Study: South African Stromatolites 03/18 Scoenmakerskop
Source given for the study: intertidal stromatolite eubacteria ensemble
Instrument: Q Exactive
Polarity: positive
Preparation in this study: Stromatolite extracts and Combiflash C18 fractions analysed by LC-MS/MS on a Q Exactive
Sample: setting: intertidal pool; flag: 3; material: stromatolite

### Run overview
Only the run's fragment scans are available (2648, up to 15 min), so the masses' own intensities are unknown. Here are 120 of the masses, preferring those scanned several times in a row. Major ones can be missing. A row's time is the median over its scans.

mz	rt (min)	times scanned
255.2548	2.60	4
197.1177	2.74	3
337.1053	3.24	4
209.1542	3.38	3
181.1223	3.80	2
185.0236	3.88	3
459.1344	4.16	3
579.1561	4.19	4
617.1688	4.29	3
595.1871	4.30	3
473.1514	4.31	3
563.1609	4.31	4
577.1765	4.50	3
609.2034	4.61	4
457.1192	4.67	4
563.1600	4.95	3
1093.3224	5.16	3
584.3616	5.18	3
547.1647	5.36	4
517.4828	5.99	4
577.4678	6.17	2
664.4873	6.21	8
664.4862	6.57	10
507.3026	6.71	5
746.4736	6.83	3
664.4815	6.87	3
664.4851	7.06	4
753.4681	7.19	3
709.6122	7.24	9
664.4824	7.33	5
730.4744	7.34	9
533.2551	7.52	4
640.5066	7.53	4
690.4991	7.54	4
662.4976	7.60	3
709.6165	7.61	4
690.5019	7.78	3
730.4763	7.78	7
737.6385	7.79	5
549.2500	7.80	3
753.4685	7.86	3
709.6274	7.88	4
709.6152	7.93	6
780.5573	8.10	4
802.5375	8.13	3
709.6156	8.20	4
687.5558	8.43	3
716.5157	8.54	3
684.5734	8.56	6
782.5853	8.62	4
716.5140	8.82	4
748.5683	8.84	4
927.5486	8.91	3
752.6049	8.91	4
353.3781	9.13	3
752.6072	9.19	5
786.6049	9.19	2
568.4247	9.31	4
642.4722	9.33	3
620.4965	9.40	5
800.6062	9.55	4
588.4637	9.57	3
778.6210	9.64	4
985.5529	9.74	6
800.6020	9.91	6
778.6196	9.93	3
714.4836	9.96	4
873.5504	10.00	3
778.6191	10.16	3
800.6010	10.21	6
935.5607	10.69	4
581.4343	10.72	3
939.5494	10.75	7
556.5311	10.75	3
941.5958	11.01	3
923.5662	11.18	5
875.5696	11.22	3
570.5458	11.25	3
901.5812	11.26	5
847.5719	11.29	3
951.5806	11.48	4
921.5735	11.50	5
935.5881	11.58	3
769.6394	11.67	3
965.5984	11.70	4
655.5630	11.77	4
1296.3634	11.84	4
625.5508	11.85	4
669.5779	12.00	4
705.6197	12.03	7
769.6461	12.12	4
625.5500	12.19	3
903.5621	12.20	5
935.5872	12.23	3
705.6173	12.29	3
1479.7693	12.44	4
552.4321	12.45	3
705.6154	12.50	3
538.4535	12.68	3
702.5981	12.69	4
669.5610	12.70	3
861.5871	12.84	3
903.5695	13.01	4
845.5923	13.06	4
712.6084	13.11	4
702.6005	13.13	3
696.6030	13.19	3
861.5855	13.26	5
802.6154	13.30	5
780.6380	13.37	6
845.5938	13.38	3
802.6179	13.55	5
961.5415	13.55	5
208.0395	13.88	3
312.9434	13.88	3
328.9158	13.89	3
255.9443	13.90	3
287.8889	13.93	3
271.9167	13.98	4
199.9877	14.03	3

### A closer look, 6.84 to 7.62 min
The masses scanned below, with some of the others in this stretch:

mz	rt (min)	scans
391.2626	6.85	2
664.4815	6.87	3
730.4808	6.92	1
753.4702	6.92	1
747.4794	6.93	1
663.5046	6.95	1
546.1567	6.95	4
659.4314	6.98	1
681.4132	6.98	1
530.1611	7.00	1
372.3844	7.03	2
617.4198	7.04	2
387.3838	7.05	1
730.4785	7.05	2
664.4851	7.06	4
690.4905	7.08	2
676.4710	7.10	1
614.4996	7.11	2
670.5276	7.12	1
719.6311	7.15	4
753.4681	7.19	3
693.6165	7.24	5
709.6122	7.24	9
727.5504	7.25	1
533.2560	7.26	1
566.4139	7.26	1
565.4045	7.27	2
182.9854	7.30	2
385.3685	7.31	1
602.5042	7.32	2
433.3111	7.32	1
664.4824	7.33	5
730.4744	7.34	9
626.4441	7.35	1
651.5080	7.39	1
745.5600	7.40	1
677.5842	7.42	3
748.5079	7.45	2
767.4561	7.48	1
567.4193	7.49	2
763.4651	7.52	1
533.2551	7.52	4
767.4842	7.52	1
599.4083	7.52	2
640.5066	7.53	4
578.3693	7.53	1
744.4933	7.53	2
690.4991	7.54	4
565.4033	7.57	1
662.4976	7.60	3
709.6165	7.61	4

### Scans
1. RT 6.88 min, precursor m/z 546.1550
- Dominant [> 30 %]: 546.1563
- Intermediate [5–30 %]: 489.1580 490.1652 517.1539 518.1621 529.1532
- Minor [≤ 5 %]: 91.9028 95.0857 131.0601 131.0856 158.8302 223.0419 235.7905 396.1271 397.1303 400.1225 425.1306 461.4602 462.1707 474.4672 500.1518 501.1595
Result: Neutral losses: CO to 518.1621, CH2O2 to 500.1518. By mass alone: 131.0601 C8H7N2+, 95.0857 C7H11+. Candidate ion formulas, none certain: C25H28N3O9S+, score 0.08.

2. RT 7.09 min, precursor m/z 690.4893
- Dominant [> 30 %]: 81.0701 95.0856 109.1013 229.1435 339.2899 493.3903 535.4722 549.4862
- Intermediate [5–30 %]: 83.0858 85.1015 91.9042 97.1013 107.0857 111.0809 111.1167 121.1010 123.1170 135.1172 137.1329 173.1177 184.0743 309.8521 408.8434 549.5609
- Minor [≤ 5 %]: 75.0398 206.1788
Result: By mass alone: 109.1013 C8H13+, 97.1013 C7H13+, 95.0856 C7H11+, 83.0858 C6H11+, 81.0701 C6H9+. Candidate ion formulas, none certain: C40H69NO6P+, score 0.12.

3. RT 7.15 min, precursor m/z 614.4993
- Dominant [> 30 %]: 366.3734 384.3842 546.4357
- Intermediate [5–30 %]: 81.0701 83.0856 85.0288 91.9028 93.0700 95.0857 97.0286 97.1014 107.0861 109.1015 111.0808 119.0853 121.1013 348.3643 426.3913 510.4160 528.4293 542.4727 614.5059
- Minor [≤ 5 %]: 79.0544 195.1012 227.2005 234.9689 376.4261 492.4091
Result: Neutral losses: C5H8 to 546.4357. Candidate ion formulas, none certain: C35H68NO7+, score 0.62. If C35H68NO7+: fragment formulas: 546.4357 C30H60NO7+, 384.3842 C24H50NO2+, 366.3734 C24H48NO+, 81.0701 C6H9+.

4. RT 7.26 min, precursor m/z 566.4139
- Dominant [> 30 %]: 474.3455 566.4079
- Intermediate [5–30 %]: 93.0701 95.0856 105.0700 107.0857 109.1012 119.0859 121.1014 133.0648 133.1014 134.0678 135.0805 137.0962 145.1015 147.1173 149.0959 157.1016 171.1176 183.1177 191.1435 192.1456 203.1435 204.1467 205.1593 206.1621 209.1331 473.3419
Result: By mass alone: 157.1016 C12H13+, 147.1173 C11H15+, 145.1015 C11H13+, 119.0859 C9H11+, 95.0856 C7H11+.

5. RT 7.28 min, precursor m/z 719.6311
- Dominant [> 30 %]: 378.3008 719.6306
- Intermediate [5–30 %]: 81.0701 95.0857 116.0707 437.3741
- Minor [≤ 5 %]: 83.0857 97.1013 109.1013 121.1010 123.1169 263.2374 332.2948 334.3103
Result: Assigned product ions: 437.3741 C26H49N2O3+, 378.3008 C23H40NO3+, 116.0707 C5H10NO2+, 109.1013 C8H13+, 95.0857 C7H11+, 81.0701 C6H9+. Best ion formula, uncertain: C44H83N2O5+.

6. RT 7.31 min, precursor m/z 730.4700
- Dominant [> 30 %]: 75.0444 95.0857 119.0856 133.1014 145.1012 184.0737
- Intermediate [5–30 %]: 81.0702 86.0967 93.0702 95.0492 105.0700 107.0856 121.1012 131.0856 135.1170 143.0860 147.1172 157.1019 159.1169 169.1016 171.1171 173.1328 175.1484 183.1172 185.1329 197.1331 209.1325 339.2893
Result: By mass alone: 145.1012 C11H13+, 133.1014 C10H13+, 119.0856 C9H11+, 95.0857 C7H11+, 75.0444 C3H7O2+. Candidate ion formulas, none certain: C45H64NO7+, score 0.08.

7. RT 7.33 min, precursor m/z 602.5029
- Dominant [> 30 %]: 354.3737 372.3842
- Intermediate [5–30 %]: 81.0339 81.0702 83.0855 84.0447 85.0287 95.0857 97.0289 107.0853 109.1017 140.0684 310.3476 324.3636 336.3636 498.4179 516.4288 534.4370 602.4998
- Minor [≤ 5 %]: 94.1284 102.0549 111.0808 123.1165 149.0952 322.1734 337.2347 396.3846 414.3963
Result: Assigned product ions: 534.4370 C29H60NO7+, 372.3842 C23H50NO2+, 354.3737 C23H48NO+. Best ion formula, uncertain: C34H68NO7+.

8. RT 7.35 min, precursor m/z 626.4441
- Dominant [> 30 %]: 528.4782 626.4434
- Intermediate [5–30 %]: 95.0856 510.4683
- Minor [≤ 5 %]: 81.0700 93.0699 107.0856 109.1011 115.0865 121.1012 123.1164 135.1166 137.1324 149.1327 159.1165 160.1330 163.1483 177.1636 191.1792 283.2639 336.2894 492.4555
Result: Assigned ions: 528.4782 C35H62NO2+, 510.4683 C32H64NOS+, 163.1483 C12H19+, 95.0856 C7H11+. Best ion formula, uncertain: C35H64NO6S+.
Ranked candidates for C35H63NO6S [M+H]+: CC(CCC(OS(=O)(=O)O)C(O)C(O)CN)C1CCC2(C)C1CCC1(C)C2CCC2C3(C)CCCC(C)(C)C3CCC21C (in silico) 0.09; CC(CCC(O)C(O)C(CN)OS(=O)(=O)O)C1CCC2(C)C1CCC1(C)C2CCC2C3(C)CCCC(C)(C)C3CCC21C (in silico) 0.06; other 0.85

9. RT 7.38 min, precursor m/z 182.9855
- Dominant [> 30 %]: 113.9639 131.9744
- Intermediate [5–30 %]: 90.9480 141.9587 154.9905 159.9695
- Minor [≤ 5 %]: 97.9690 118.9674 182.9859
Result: Likely inorganic or metal-containing ion.

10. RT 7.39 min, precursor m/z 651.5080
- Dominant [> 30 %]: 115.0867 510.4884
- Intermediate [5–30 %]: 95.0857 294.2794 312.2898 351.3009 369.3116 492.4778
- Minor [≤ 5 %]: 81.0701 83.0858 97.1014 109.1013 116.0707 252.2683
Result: Neutral losses: C2H8NO4P to 510.4884. Peaks explained: 510.4884 C32H64NO3+, 115.0867 C5H11N2O+. Best ion formula, uncertain: C34H72N2O7P+.

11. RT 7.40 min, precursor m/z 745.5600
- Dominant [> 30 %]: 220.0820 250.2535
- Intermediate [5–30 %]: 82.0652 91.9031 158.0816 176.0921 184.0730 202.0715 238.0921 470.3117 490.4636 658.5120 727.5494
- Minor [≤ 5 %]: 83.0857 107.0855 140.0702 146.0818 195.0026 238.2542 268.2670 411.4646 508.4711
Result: Neutral losses: H2O to 727.5494. By mass alone: 82.0652 C5H8N+.

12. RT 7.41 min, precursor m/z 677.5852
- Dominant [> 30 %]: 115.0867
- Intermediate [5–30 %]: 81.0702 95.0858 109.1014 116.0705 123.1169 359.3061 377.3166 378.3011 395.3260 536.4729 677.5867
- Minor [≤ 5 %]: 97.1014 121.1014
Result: Assigned ions: 395.3260 C23H43N2O3+, 377.3166 C23H41N2O2+, 116.0705 C5H10NO2+, 115.0867 C5H11N2O+. C41H77N2O5+; most likely C41H76N2O5 as [M+H]+. No structure assigned.
Ranked candidates for C41H76N2O5 [M+H]+: CCCCCCCCC=CCCCCCCCC(=O)OC(C=CCCCCCCCC)CCCCCCC(=O)NC(CCCN)C(=O)O 0.06; CCCCCCCCC=CCCCCCCCC(=O)OC(CCCCCC=CCCCCCCCC)CC(=O)NC(CCCN)C(=O)O (in silico) 0.05; other 0.89

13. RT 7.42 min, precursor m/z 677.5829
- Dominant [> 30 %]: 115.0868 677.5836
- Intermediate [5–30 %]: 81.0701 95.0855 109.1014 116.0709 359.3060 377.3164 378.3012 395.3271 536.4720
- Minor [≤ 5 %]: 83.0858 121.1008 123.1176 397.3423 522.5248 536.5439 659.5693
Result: Assigned product ions: 395.3271 C23H43N2O3+, 377.3164 C23H41N2O2+, 115.0868 C5H11N2O+, 95.0855 C7H11+. C41H77N2O5+; most likely C41H76N2O5 as [M+H]+. No structure assigned.
Ranked candidates for C41H76N2O5 [M+H]+: CCCCCCCCC=CCCCCCCCC(=O)OC(C=CCCCCCCCC)CCCCCCC(=O)NC(CCCN)C(=O)O 0.06; CCCCCCCCC=CCCCCCCCC(=O)OC(CCCCCC=CCCCCCCCC)CC(=O)NC(CCCN)C(=O)O (in silico) 0.05; other 0.89

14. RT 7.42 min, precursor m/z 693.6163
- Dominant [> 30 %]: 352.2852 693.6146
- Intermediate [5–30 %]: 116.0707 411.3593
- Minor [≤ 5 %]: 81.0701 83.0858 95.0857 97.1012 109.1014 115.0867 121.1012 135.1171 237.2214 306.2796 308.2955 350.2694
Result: Best ion formula, uncertain: C42H81N2O5+. This spectrum alone may not be enough to confirm it.

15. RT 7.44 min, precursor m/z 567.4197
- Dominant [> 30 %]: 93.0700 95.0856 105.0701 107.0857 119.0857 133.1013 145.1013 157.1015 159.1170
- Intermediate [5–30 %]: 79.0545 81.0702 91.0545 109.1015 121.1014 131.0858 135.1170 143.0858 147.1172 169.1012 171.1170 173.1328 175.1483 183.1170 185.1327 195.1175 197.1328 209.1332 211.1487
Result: C40H55O2+; most likely C40H54O2 as [M+H]+. No structure assigned.

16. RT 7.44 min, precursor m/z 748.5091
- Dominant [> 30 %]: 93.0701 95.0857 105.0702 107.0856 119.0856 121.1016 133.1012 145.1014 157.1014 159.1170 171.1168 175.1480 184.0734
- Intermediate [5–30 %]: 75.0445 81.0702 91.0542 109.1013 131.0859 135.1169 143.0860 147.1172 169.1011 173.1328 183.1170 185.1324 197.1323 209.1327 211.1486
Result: By mass alone: 145.1014 C11H13+, 133.1012 C10H13+, 119.0856 C9H11+, 107.0856 C8H11+, 93.0701 C7H9+. Candidate ion formulas, none certain: C39H75NO10P+, score 0.14.

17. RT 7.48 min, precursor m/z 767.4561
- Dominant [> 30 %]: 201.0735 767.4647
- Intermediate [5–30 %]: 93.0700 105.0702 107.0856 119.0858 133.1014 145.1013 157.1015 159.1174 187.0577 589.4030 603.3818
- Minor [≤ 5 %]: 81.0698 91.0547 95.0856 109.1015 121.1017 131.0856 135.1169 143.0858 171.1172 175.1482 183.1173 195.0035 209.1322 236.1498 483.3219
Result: Fragment formulas: 603.3818 C40H52NaO3+, 201.0735 C7H14NaO5+, 145.1013 C11H13+, 119.0858 C9H11+. Best ion formula, uncertain: C46H64NaO8+.

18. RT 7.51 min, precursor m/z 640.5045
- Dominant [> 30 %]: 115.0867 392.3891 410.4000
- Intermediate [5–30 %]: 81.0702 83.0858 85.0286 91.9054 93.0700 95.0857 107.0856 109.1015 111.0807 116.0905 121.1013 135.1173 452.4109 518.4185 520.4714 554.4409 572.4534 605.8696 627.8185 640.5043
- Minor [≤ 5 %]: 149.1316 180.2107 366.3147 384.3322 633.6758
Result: Fragment formulas: 410.4000 C26H52NO2+, 392.3891 C26H50NO+, 115.0867 C5H11N2O+, 93.0700 C7H9+. Best ion formula, uncertain: C39H66N3O4+.

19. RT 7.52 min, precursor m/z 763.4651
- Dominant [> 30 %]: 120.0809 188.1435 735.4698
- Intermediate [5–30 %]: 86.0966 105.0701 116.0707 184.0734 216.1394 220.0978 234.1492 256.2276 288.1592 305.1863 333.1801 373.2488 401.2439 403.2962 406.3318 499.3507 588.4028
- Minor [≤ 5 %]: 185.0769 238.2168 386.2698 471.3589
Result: Neutral losses: CO to 735.4698. Peaks explained: 735.4698 C42H63N4O7+, 305.1863 C17H25N2O3+, 188.1435 C13H18N+, 120.0809 C8H10N+. C43H63N4O8+; most likely C43H62N4O8 as [M+H]+. No structure assigned.

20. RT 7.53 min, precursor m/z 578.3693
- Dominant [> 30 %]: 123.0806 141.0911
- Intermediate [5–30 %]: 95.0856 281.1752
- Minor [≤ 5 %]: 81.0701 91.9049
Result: Best ion formula, uncertain: C32H52NO8+.

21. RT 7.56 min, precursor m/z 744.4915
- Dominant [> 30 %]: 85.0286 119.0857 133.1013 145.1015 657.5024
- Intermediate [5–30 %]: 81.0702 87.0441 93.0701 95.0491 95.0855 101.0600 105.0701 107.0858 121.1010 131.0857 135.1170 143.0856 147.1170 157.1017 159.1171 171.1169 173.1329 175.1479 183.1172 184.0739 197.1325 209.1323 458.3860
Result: By mass alone: 159.1171 C12H15+, 145.1015 C11H13+, 133.1013 C10H13+, 119.0857 C9H11+, 85.0286 C4H5O2+.

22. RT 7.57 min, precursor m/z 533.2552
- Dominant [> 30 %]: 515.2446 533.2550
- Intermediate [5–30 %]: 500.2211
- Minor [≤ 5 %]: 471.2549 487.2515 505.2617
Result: Neutral losses: H2O to 515.2446. Peaks explained: 515.2446 C33H31N4O2+, 505.2617 C32H33N4O2+, 487.2515 C32H31N4O+. C33H33N4O3+; most likely C33H32N4O3 as [M+H]+. No structure assigned. Likely class: Tetrapyrroles and derivatives.

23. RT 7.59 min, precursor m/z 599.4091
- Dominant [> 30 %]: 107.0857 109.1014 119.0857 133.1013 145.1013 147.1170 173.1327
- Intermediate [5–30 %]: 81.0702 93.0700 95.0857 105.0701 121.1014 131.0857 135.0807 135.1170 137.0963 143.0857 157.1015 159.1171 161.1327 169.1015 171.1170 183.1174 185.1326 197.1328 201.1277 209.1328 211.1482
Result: Assigned product ions: 147.1170 C11H15+, 119.0857 C9H11+. Composition C40H55O4+; not identified further.

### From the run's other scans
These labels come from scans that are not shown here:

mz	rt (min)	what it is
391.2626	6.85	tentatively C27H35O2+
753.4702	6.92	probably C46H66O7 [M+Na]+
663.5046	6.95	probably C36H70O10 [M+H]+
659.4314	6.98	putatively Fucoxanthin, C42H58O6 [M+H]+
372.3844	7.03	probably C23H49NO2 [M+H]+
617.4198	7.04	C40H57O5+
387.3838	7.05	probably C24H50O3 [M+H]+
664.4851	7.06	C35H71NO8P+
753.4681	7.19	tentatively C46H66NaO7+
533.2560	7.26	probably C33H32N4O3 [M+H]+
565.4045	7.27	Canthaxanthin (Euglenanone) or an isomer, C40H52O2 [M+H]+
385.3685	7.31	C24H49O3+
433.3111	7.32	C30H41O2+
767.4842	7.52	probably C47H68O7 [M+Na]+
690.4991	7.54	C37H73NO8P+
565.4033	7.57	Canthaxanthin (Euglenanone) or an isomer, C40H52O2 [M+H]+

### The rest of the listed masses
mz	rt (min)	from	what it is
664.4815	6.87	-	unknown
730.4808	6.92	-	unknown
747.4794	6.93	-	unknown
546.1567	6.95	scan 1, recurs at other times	unknown (perhaps background, or a peak's tail)
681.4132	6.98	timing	probably [M+Na]+ of the molecule that gives 659.4314 (putatively Fucoxanthin)
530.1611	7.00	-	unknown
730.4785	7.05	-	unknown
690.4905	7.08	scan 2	unknown
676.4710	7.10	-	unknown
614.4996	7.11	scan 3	unknown
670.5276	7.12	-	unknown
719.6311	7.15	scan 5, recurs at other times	tentatively C44H83N2O5+ (perhaps background, or a peak's tail)
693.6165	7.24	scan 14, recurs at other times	tentatively C42H81N2O5+ (perhaps background, or a peak's tail)
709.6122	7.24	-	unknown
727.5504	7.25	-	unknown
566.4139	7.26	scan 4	unknown
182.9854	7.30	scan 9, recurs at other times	probably an inorganic or metal-containing ion (perhaps background, or a peak's tail)
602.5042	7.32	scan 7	tentatively C34H68NO7+
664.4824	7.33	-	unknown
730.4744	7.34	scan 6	unknown
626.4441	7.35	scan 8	tentatively C35H64NO6S+
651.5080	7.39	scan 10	tentatively C34H72N2O7P+
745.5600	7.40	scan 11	unknown
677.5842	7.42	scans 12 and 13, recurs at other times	probably C41H76N2O5 [M+H]+ (perhaps background, or a peak's tail)
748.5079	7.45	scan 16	unknown
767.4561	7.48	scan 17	tentatively C46H64NaO8+
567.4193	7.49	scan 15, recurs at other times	probably C40H54O2 [M+H]+ (perhaps background, or a peak's tail)
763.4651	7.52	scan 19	probably C43H62N4O8 [M+H]+
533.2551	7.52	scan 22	probably C33H32N4O3 [M+H]+
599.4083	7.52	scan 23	C40H55O4+
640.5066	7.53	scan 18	tentatively C39H66N3O4+
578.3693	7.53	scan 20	tentatively C32H52NO8+
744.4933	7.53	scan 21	unknown
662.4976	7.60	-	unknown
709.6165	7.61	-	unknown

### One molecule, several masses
- At 6.98 min, 2 masses probably come from one molecule, putatively Fucoxanthin (C42H58O6): 659.4314 [M+H]+ and 681.4132 [M+Na]+.